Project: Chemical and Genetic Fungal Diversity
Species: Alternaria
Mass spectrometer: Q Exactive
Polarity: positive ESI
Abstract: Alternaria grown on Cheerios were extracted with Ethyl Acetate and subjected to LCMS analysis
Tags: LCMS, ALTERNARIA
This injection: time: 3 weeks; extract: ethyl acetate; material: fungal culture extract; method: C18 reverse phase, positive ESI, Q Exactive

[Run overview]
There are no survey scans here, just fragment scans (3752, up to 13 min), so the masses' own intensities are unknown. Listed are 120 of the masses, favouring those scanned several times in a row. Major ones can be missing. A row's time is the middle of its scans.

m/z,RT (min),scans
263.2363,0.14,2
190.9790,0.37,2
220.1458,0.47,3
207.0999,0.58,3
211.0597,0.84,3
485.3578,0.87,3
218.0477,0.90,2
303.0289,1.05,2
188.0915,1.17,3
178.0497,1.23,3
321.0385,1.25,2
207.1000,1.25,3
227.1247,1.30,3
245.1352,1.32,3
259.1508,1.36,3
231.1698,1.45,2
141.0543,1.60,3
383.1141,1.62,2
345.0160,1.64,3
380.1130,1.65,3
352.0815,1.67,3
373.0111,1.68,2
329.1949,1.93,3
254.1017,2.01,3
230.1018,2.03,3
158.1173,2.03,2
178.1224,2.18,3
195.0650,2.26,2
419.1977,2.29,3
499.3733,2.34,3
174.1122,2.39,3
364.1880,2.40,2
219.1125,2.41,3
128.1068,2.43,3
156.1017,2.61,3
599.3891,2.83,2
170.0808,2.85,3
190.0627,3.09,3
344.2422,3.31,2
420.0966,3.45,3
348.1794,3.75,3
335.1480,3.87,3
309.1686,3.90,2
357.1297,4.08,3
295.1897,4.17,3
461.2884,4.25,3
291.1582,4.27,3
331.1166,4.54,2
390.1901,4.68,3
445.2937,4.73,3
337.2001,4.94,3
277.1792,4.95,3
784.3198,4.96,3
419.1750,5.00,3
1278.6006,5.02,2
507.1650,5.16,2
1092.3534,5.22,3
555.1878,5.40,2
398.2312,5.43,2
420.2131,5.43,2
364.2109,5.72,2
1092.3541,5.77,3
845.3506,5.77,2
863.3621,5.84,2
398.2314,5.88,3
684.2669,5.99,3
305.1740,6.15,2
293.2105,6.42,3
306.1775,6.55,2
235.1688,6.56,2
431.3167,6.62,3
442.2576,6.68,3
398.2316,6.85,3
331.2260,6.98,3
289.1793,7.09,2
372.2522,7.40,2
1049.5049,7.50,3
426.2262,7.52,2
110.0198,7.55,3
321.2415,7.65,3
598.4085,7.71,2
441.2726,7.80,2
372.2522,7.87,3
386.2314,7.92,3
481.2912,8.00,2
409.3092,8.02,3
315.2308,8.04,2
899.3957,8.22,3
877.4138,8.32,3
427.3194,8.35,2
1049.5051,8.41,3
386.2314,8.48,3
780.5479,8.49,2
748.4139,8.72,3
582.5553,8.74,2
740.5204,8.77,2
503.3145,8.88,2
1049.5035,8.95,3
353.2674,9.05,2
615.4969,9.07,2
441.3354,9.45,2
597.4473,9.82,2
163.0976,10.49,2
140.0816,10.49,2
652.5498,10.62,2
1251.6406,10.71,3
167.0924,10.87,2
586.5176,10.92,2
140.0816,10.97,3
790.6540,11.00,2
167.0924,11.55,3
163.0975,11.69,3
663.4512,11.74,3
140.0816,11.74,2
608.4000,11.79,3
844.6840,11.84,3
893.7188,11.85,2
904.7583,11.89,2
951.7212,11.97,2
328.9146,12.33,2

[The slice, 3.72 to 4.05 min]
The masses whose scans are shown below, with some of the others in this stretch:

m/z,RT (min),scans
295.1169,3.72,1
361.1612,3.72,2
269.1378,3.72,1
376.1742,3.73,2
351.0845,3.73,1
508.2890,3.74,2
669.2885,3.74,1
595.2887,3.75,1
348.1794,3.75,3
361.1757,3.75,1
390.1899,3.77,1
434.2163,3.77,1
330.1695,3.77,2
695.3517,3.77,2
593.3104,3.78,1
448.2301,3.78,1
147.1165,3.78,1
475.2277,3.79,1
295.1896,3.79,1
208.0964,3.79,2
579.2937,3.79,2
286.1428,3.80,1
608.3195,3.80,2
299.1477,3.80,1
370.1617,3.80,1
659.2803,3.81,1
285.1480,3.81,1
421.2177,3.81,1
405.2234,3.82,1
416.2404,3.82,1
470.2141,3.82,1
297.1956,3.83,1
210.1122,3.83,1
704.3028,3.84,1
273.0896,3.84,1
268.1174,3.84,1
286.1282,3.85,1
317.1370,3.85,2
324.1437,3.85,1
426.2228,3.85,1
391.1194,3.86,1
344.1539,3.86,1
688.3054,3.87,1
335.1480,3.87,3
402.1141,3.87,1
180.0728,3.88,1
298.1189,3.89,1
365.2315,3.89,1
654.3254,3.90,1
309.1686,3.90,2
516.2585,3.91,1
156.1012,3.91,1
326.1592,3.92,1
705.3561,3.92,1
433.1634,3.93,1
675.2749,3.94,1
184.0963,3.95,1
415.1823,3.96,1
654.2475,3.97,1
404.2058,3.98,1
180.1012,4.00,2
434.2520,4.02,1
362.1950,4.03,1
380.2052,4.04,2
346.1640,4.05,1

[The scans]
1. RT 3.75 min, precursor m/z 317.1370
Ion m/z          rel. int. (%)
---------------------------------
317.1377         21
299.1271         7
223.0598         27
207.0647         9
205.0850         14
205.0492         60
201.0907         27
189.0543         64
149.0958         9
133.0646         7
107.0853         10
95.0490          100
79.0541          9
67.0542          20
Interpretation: Ion formula probably C18H21O5+. (p = 0.79).
Peaks: 67.0542 C5H7+; 79.0541 C6H7+; 95.0490 C6H7O+; 107.0853 C8H11+; 133.0646 C9H9O+; 149.0958 C10H13O+; 189.0543 C11H9O3+; 201.0907 C13H13O2+; 205.0492 C11H9O4+; 205.0850 C12H13O3+; 207.0647 C11H11O4+; 223.0598 C11H11O5+ loss of C7H10; 299.1271 C18H19O4+ loss of H2O; 317.1377 C18H21O5+ precursor

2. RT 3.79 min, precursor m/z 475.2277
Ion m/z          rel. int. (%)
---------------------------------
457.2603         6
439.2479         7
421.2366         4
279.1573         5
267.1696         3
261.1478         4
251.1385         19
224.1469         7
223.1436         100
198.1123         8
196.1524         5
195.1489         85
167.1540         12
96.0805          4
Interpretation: Small ions: 167.1540 C10H19N2+. Formula candidates: C21H35N2O10+, score 0.39.

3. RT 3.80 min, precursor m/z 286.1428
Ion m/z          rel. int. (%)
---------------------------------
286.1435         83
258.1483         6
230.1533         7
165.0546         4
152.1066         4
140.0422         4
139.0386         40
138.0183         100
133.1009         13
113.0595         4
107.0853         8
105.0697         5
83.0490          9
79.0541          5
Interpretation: Composition C17H20NO3+; not identified further. (p = 0.97).
Peaks: 79.0541 C6H7+; 83.0490 C5H7O+; 105.0697 C8H9+; 107.0853 C8H11+; 113.0595 C6H9O2+; 133.1009 C10H13+; 138.0183 C6H4NO3+; 139.0386 C7H7O3+; 230.1533 C15H20NO+ loss of C2O2; 258.1483 C16H20NO2+ loss of CO; 286.1435 C17H20NO3+ precursor

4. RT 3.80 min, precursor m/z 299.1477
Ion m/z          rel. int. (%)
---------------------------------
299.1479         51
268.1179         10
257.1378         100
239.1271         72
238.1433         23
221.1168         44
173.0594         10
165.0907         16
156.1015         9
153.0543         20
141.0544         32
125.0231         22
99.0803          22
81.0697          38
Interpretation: Precursor loses C2H2O to 257.1378, C2H4O2 to 239.1271. Formula candidates: C15H23O6+, score 0.83. If right, neutral C15H22O6, [M+H]+. Assuming C15H23O6+: peaks explained: 257.1378 C13H21O5+, 239.1271 C13H19O4+, 221.1168 C13H17O3+, 165.0907 C10H13O2+, 153.0543 C8H9O3+, 141.0544 C7H9O3+, 125.0231 C6H5O3+, 99.0803 C6H11O+, 81.0697 C6H9+.

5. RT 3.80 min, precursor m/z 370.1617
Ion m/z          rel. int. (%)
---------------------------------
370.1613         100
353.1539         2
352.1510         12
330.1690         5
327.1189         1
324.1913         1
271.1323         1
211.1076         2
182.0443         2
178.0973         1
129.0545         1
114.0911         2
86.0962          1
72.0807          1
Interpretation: C19H25NNaO5+; most likely C19H25NO5 as [M+Na]+. No structure assigned. (p = 0.84).
Peaks: 72.0807 C4H10N+; 86.0962 C5H12N+; 114.0911 C6H12NO+; 129.0545 C6H9O3+; 182.0443 C8H8NO4+; 271.1323 C17H19O3+ loss of C2H6NNaO2; 327.1189 C17H20NaO5+ loss of C2H5N; 330.1690 C19H24NO4+ loss of HNaO; 352.1510 C19H23NNaO4+ loss of H2O; 370.1613 C19H25NNaO5+ precursor

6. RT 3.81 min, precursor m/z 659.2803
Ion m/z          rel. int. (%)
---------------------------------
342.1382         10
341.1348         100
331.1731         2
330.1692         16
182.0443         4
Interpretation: Ion formula probably C36H44NaO10+. (p = 0.52).
Peaks: 341.1348 C18H22NaO5+

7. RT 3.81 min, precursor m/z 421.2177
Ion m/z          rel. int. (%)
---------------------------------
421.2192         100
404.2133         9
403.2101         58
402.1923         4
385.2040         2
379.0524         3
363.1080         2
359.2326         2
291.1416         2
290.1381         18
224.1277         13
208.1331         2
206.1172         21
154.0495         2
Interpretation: Composition C21H34NaO7+; not identified further. This scan alone may not settle the call.

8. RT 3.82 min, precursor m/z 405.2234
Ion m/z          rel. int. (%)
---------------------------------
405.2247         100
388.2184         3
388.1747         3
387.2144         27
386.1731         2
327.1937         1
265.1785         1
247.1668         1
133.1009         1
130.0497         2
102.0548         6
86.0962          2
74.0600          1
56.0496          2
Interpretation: Ion formula probably C21H34NaO6+. This scan alone may not settle the call. (p = 0.88).
Peaks: 133.1009 C10H13+; 247.1668 C14H24NaO2+; 265.1785 C16H25O3+; 387.2144 C21H32NaO5+ loss of H2O; 405.2247 C21H34NaO6+ precursor

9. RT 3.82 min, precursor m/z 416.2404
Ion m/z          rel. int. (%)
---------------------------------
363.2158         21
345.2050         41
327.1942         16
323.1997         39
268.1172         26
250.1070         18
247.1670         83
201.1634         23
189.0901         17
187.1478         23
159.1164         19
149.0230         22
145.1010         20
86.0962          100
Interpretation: Reads as calcium adduct ion (CaC18H38N3O5+). (p = 0.51)

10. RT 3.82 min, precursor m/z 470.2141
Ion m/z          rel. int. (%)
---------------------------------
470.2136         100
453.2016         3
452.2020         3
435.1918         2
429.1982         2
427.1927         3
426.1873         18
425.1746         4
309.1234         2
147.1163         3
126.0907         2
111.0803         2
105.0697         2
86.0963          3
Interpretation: Ion formula probably C24H33NNaO7+. (p = 0.83).
Peaks: 86.0963 C5H12N+; 105.0697 C8H9+; 111.0803 C7H11O+; 126.0907 C7H12NO+; 147.1163 C11H15+; 426.1873 C22H29NNaO6+ loss of C2H4O; 452.2020 C24H31NNaO6+ loss of H2O; 470.2136 C24H33NNaO7+ precursor

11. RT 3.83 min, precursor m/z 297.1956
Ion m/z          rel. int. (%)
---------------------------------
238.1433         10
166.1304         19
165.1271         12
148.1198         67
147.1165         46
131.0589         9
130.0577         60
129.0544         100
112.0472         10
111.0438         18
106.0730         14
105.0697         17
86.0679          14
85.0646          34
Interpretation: Small ions: 165.1271 C11H17O+, 147.1165 C11H15+, 105.0697 C8H9+, 85.0646 C5H9O+.

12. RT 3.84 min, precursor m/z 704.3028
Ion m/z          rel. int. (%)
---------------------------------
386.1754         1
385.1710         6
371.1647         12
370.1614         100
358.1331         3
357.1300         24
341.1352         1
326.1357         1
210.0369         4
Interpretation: Formula candidates: C37H47NNaO11+, score 0.42.

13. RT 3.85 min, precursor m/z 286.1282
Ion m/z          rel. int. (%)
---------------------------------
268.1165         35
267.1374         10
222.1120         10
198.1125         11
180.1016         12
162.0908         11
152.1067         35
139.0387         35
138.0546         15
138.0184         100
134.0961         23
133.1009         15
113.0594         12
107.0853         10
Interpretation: C13H20NO6+; most likely C13H19NO6 as [M+H]+. No structure assigned. (p = 0.83).
Peaks: 107.0853 C8H11+; 113.0594 C6H9O2+; 133.1009 C10H13+; 134.0961 C9H12N+; 138.0184 C6H4NO3+; 138.0546 C7H8NO2+; 139.0387 C7H7O3+; 152.1067 C9H14NO+; 162.0908 C10H12NO+; 180.1016 C10H14NO2+; 198.1125 C10H16NO3+ loss of C3H4O3; 222.1120 C12H16NO3+ loss of CH2O2 + H2O; 268.1165 C13H18NO5+ loss of H2O

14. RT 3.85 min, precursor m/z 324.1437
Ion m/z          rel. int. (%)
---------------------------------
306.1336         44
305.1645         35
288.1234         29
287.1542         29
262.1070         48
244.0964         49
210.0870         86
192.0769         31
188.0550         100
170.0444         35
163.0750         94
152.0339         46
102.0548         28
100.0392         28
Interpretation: C16H22NO6+; most likely C16H21NO6 as [M+H]+. No structure assigned. (p = 0.94).
Peaks: 100.0392 C4H6NO2+; 102.0548 C4H8NO2+; 152.0339 C7H6NO3+; 163.0750 C10H11O2+; 170.0444 C7H8NO4+; 188.0550 C7H10NO5+; 192.0769 C11H12O3+•; 244.0964 C14H14NO3+; 262.1070 C14H16NO4+ loss of C2H6O2; 288.1234 C16H18NO4+ loss of 2 H2O; 306.1336 C16H20NO5+ loss of H2O

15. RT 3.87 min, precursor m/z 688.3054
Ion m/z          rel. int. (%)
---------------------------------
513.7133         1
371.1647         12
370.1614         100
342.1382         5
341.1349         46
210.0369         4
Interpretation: Formula candidates: C37H47NNaO10+, score 0.10.

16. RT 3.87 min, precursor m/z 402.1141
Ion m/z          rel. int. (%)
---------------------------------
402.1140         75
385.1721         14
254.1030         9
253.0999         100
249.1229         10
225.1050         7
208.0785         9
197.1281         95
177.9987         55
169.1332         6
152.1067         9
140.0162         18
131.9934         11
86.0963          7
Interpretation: Formula candidates: C16H24N3O5S2+, score 0.60. If right, neutral C16H23N3O5S2, [M+H]+. Assuming C16H24N3O5S2+: fragments: 253.0999 C12H17N2O2S+, 249.1229 C13H17N2O3+, 225.1050 C11H17N2OS+, 208.0785 C11H14NOS+, 197.1281 C10H17N2O2+, 177.9987 C5H8NO2S2+, 169.1332 C9H17N2O+, 152.1067 C9H14NO+, 140.0162 C6H6NOS+, 86.0963 C5H12N+.

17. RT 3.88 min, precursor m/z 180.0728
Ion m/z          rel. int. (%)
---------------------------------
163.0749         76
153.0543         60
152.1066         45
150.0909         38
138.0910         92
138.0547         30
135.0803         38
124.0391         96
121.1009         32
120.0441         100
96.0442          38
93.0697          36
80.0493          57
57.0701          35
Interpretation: Small ions: 96.0442 C5H6NO+, 80.0493 C5H6N+, 57.0701 C4H9+.

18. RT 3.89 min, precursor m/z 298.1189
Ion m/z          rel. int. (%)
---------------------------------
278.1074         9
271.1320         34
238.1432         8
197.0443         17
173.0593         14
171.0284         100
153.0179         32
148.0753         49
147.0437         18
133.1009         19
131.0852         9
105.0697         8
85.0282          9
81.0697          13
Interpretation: Small ions: 133.1009 C10H13+, 131.0852 C10H11+, 105.0697 C8H9+, 85.0282 C4H5O2+, 81.0697 C6H9+.

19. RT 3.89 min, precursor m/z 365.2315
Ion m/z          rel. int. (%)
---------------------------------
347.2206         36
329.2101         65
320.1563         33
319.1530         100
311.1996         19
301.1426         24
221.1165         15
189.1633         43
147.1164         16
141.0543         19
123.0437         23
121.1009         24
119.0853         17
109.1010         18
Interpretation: C21H33O5+; most likely C21H32O5 as [M+H]+. No structure assigned. (p = 0.82).
Peaks: 109.1010 C8H13+; 119.0853 C9H11+; 121.1009 C9H13+; 123.0437 C7H7O2+; 141.0543 C7H9O3+; 147.1164 C11H15+; 189.1633 C14H21+; 221.1165 C13H17O3+; 311.1996 C21H27O2+ loss of 3 H2O; 329.2101 C21H29O3+ loss of 2 H2O; 347.2206 C21H31O4+ loss of H2O

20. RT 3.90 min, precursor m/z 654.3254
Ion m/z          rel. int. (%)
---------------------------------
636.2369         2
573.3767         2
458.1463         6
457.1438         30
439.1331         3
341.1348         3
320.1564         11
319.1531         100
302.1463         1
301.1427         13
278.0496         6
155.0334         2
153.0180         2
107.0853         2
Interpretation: C36H48NO10+; most likely C18H22O5 as [2M+NH4]+. No structure assigned. Another ion of the same compound would help confirm this. (p = 0.83).
Peaks: 278.0496 C9H12NO9+; 301.1427 C18H21O4+; 319.1531 C18H23O5+

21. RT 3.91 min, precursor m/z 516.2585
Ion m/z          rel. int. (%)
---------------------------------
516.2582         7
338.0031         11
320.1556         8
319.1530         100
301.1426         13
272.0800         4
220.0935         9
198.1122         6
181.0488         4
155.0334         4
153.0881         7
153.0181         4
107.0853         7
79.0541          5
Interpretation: Small ions: 107.0853 C8H11+, 79.0541 C6H7+.

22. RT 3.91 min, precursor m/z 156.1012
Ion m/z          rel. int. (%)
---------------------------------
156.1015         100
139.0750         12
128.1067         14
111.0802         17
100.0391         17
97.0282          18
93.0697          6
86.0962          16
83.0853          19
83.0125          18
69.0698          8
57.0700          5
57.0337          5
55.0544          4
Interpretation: C8H14NO2+; most likely C8H13NO2 as [M+H]+. No structure assigned. (p = 0.96).
Candidates for C8H13NO2 [M+H]+, with the chance of each: 0.09 2-butan-2-yl-3-hydroxy-1,2-dihydropyrrol-5-one, CCC(C)C1NC(=O)C=C1O; 0.04 3-hydroxy-2-(2-methylpropyl)-1,2-dihydropyrrol-5-one, CC(C)CC1NC(=O)C=C1O; 0.87 something else
Peaks: 55.0544 C4H7+; 57.0337 C3H5O+ loss of C5H9NO; 57.0700 C4H9+ loss of C4H5NO2; 69.0698 C5H9+ loss of C3H5NO2; 83.0125 C4H3O2+ loss of C4H11N; 83.0853 C6H11+ loss of C2H3NO2; 86.0962 C5H12N+ loss of C3H2O2; 93.0697 C7H9+ loss of CH5NO2; 97.0282 C5H5O2+ loss of C3H9N; 100.0391 C4H6NO2+ loss of C4H8; 111.0802 C7H11O+ loss of CH3NO; 128.1067 C7H14NO+ loss of CO; 139.0750 C8H11O2+ loss of NH3; 156.1015 C8H14NO2+ precursor

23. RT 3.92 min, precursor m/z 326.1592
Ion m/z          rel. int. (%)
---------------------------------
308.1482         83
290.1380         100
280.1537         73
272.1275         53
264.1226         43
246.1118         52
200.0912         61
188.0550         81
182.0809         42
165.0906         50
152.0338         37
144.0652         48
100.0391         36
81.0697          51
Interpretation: C16H24NO6+; most likely C16H23NO6 as [M+H]+. No structure assigned. (p = 0.98).
Peaks: 81.0697 C6H9+; 100.0391 C4H6NO2+; 144.0652 C6H10NO3+; 152.0338 C7H6NO3+; 165.0906 C10H13O2+; 182.0809 C9H12NO3+; 188.0550 C7H10NO5+; 200.0912 C9H14NO4+; 246.1118 C14H16NO3+; 264.1226 C14H18NO4+ loss of C2H6O2; 272.1275 C16H18NO3+ loss of 3 H2O; 280.1537 C15H22NO4+ loss of CH2O2; 290.1380 C16H20NO4+ loss of 2 H2O; 308.1482 C16H22NO5+ loss of H2O

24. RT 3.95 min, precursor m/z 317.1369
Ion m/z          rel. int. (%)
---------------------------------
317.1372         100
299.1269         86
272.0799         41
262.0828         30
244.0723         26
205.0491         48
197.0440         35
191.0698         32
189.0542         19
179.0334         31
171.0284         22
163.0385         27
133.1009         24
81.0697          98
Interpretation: Ion formula probably C18H21O5+. (p = 0.65).
Peaks: 81.0697 C6H9+; 133.1009 C10H13+; 163.0385 C9H7O3+; 171.0284 C7H7O5+; 179.0334 C9H7O4+; 189.0542 C11H9O3+; 191.0698 C11H11O3+; 197.0440 C9H9O5+; 205.0491 C11H9O4+; 244.0723 C14H12O4+•; 262.0828 C14H14O5+•; 299.1269 C18H19O4+ loss of H2O; 317.1372 C18H21O5+ precursor

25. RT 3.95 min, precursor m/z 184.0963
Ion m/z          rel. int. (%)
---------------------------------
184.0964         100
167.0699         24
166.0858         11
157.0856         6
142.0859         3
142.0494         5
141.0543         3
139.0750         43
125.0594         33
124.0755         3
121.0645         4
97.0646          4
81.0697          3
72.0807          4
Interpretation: C9H14NO3+; most likely C9H13NO3 as [M+H]+. No structure assigned. (p = 0.93).
Candidates for C9H13NO3 [M+H]+, with the chance of each: 0.15 3-Aipta, CC(=O)C1=C(O)C(C(C)C)NC1=O; 0.85 something else
Peaks: 72.0807 C4H10N+; 81.0697 C6H9+; 97.0646 C6H9O+ loss of C3H5NO2; 121.0645 C8H9O+ loss of CH5NO2; 124.0755 C7H10NO+ loss of C2H4O2; 125.0594 C7H9O2+ loss of C2H5NO; 139.0750 C8H11O2+ loss of CH3NO; 141.0543 C7H9O3+ loss of C2H5N; 142.0494 C6H8NO3+ loss of C3H6; 142.0859 C7H12NO2+ loss of C2H2O; 157.0856 C8H13O3+ loss of HCN; 166.0858 C9H12NO2+ loss of H2O; 167.0699 C9H11O3+ loss of NH3; 184.0964 C9H14NO3+ precursor

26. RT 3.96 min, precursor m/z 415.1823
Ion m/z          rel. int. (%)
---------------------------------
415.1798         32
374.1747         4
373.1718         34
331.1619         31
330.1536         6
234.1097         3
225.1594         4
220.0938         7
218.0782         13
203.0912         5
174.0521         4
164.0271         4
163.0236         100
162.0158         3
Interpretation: Ion formula probably C20H28N2NaO6+. Another ion of the same compound would help confirm this. (p = 0.71).
Peaks: 163.0236 C5H7O6+; 174.0521 C8H9NNaO2+; 203.0912 C9H15O5+; 218.0782 C10H13NNaO3+; 220.0938 C10H15NNaO3+; 225.1594 C12H21N2O2+; 331.1619 C16H24N2NaO4+ loss of C4H4O2; 373.1718 C18H26N2NaO5+ loss of C2H2O; 415.1798 C20H28N2NaO6+ precursor

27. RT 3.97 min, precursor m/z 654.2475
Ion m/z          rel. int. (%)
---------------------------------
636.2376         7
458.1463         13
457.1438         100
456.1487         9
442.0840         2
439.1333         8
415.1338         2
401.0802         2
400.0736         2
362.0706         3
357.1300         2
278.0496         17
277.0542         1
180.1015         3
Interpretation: C28H35F3N7O8+ fits the precursor's mass; [M+H]+ of C28H34F3N7O8. Structure not assigned.
Peaks: 278.0496 C8H7F3N5O3+; 456.1487 C19H21F3N5O5+; 636.2376 C28H33F3N7O7+ loss of H2O

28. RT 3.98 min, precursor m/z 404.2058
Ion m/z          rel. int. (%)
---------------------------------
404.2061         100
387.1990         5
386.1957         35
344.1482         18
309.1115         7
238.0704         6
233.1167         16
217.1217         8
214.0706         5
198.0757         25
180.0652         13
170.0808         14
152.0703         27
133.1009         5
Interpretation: C22H30NO6+; most likely C22H29NO6 as [M+H]+. No structure assigned. (p = 0.95).
Peaks: 133.1009 C10H13+; 152.0703 C8H10NO2+; 170.0808 C8H12NO3+; 180.0652 C9H10NO3+; 198.0757 C9H12NO4+; 214.0706 C9H12NO5+; 217.1217 C14H17O2+; 233.1167 C14H17O3+; 238.0704 C11H12NO5+; 309.1115 C19H17O4+; 344.1482 C19H22NO5+ loss of C3H8O; 386.1957 C22H28NO5+ loss of H2O; 404.2061 C22H30NO6+ precursor

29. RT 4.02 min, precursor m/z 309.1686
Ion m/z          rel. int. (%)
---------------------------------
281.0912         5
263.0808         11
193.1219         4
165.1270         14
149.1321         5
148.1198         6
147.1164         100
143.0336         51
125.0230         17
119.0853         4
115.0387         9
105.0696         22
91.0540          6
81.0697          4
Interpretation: Ion formula probably C17H25O5+. Another ion of the same compound would help confirm this. (p = 0.80).
Peaks: 91.0540 C7H7+; 105.0696 C8H9+; 115.0387 C5H7O3+; 119.0853 C9H11+; 125.0230 C6H5O3+; 143.0336 C6H7O4+; 147.1164 C11H15+; 149.1321 C11H17+; 165.1270 C11H17O+

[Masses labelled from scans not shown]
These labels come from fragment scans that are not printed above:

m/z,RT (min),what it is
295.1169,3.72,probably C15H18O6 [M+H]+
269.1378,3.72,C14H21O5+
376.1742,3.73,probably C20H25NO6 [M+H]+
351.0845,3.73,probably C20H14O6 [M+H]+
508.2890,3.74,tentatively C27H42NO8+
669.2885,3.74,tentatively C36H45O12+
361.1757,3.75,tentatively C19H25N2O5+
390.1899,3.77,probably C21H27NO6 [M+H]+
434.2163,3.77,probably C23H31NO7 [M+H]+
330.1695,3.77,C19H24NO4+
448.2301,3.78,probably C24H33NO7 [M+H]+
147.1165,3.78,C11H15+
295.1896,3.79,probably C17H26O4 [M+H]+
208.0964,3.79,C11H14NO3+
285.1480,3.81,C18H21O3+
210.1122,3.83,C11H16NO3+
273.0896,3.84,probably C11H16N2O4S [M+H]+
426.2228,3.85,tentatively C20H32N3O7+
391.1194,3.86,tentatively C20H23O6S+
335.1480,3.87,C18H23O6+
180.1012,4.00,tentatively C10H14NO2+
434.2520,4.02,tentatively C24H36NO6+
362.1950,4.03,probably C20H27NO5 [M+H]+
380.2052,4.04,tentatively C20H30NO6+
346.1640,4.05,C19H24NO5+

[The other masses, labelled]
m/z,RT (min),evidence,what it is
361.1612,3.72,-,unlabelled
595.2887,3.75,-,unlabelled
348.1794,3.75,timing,probably [M+H]+ of the molecule that gives 370.1617 (C19H25NO5)
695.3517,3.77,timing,probably [2M+H]+ of the molecule that gives 370.1617 (C19H25NO5)
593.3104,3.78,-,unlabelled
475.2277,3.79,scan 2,unlabelled
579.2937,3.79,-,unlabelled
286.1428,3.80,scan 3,C17H20NO3+
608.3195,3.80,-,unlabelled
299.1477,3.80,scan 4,unlabelled
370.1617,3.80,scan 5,probably C19H25NO5 [M+Na]+
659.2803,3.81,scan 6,tentatively C36H44NaO10+
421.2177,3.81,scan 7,probably C21H34NaO7+
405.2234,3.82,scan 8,tentatively C21H34NaO6+
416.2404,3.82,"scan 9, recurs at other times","probably a calcium adduct ion (perhaps background, or a peak's tail)"
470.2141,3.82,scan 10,tentatively C24H33NNaO7+
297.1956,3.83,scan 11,unlabelled
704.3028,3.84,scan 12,unlabelled
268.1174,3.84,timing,probably [M+H-H2O]+ of the molecule that gives 286.1282 (C13H19NO6)
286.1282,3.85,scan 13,probably C13H19NO6 [M+H]+
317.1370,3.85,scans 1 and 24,tentatively C18H21O5+
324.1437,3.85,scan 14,probably C16H21NO6 [M+H]+
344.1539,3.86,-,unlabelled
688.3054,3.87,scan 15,unlabelled
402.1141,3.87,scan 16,unlabelled
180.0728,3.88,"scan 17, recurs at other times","unlabelled (perhaps background, or a peak's tail)"
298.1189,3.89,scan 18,unlabelled
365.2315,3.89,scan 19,probably C21H32O5 [M+H]+
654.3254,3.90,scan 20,probably C18H22O5 [2M+NH4]+
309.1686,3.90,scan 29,tentatively C17H25O5+
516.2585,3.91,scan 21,unlabelled
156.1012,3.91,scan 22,probably C8H13NO2 [M+H]+
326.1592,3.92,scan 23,probably C16H23NO6 [M+H]+
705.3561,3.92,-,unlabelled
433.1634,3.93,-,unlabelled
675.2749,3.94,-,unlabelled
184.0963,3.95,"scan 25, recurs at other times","probably C9H13NO3 [M+H]+ (perhaps background, or a peak's tail)"
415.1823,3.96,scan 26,tentatively C20H28N2NaO6+
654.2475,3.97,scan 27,probably C28H34F3N7O8 [M+H]+
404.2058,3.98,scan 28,probably C22H29NO6 [M+H]+

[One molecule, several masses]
- At 3.80 min, 3 masses probably come from one molecule, C19H25NO5: 370.1617 [M+Na]+, 348.1794 [M+H]+ and 695.3517 [2M+H]+.
- At 3.85 min, 2 masses probably come from one molecule, C13H19NO6: 286.1282 [M+H]+ and 268.1174 [M+H-H2O]+.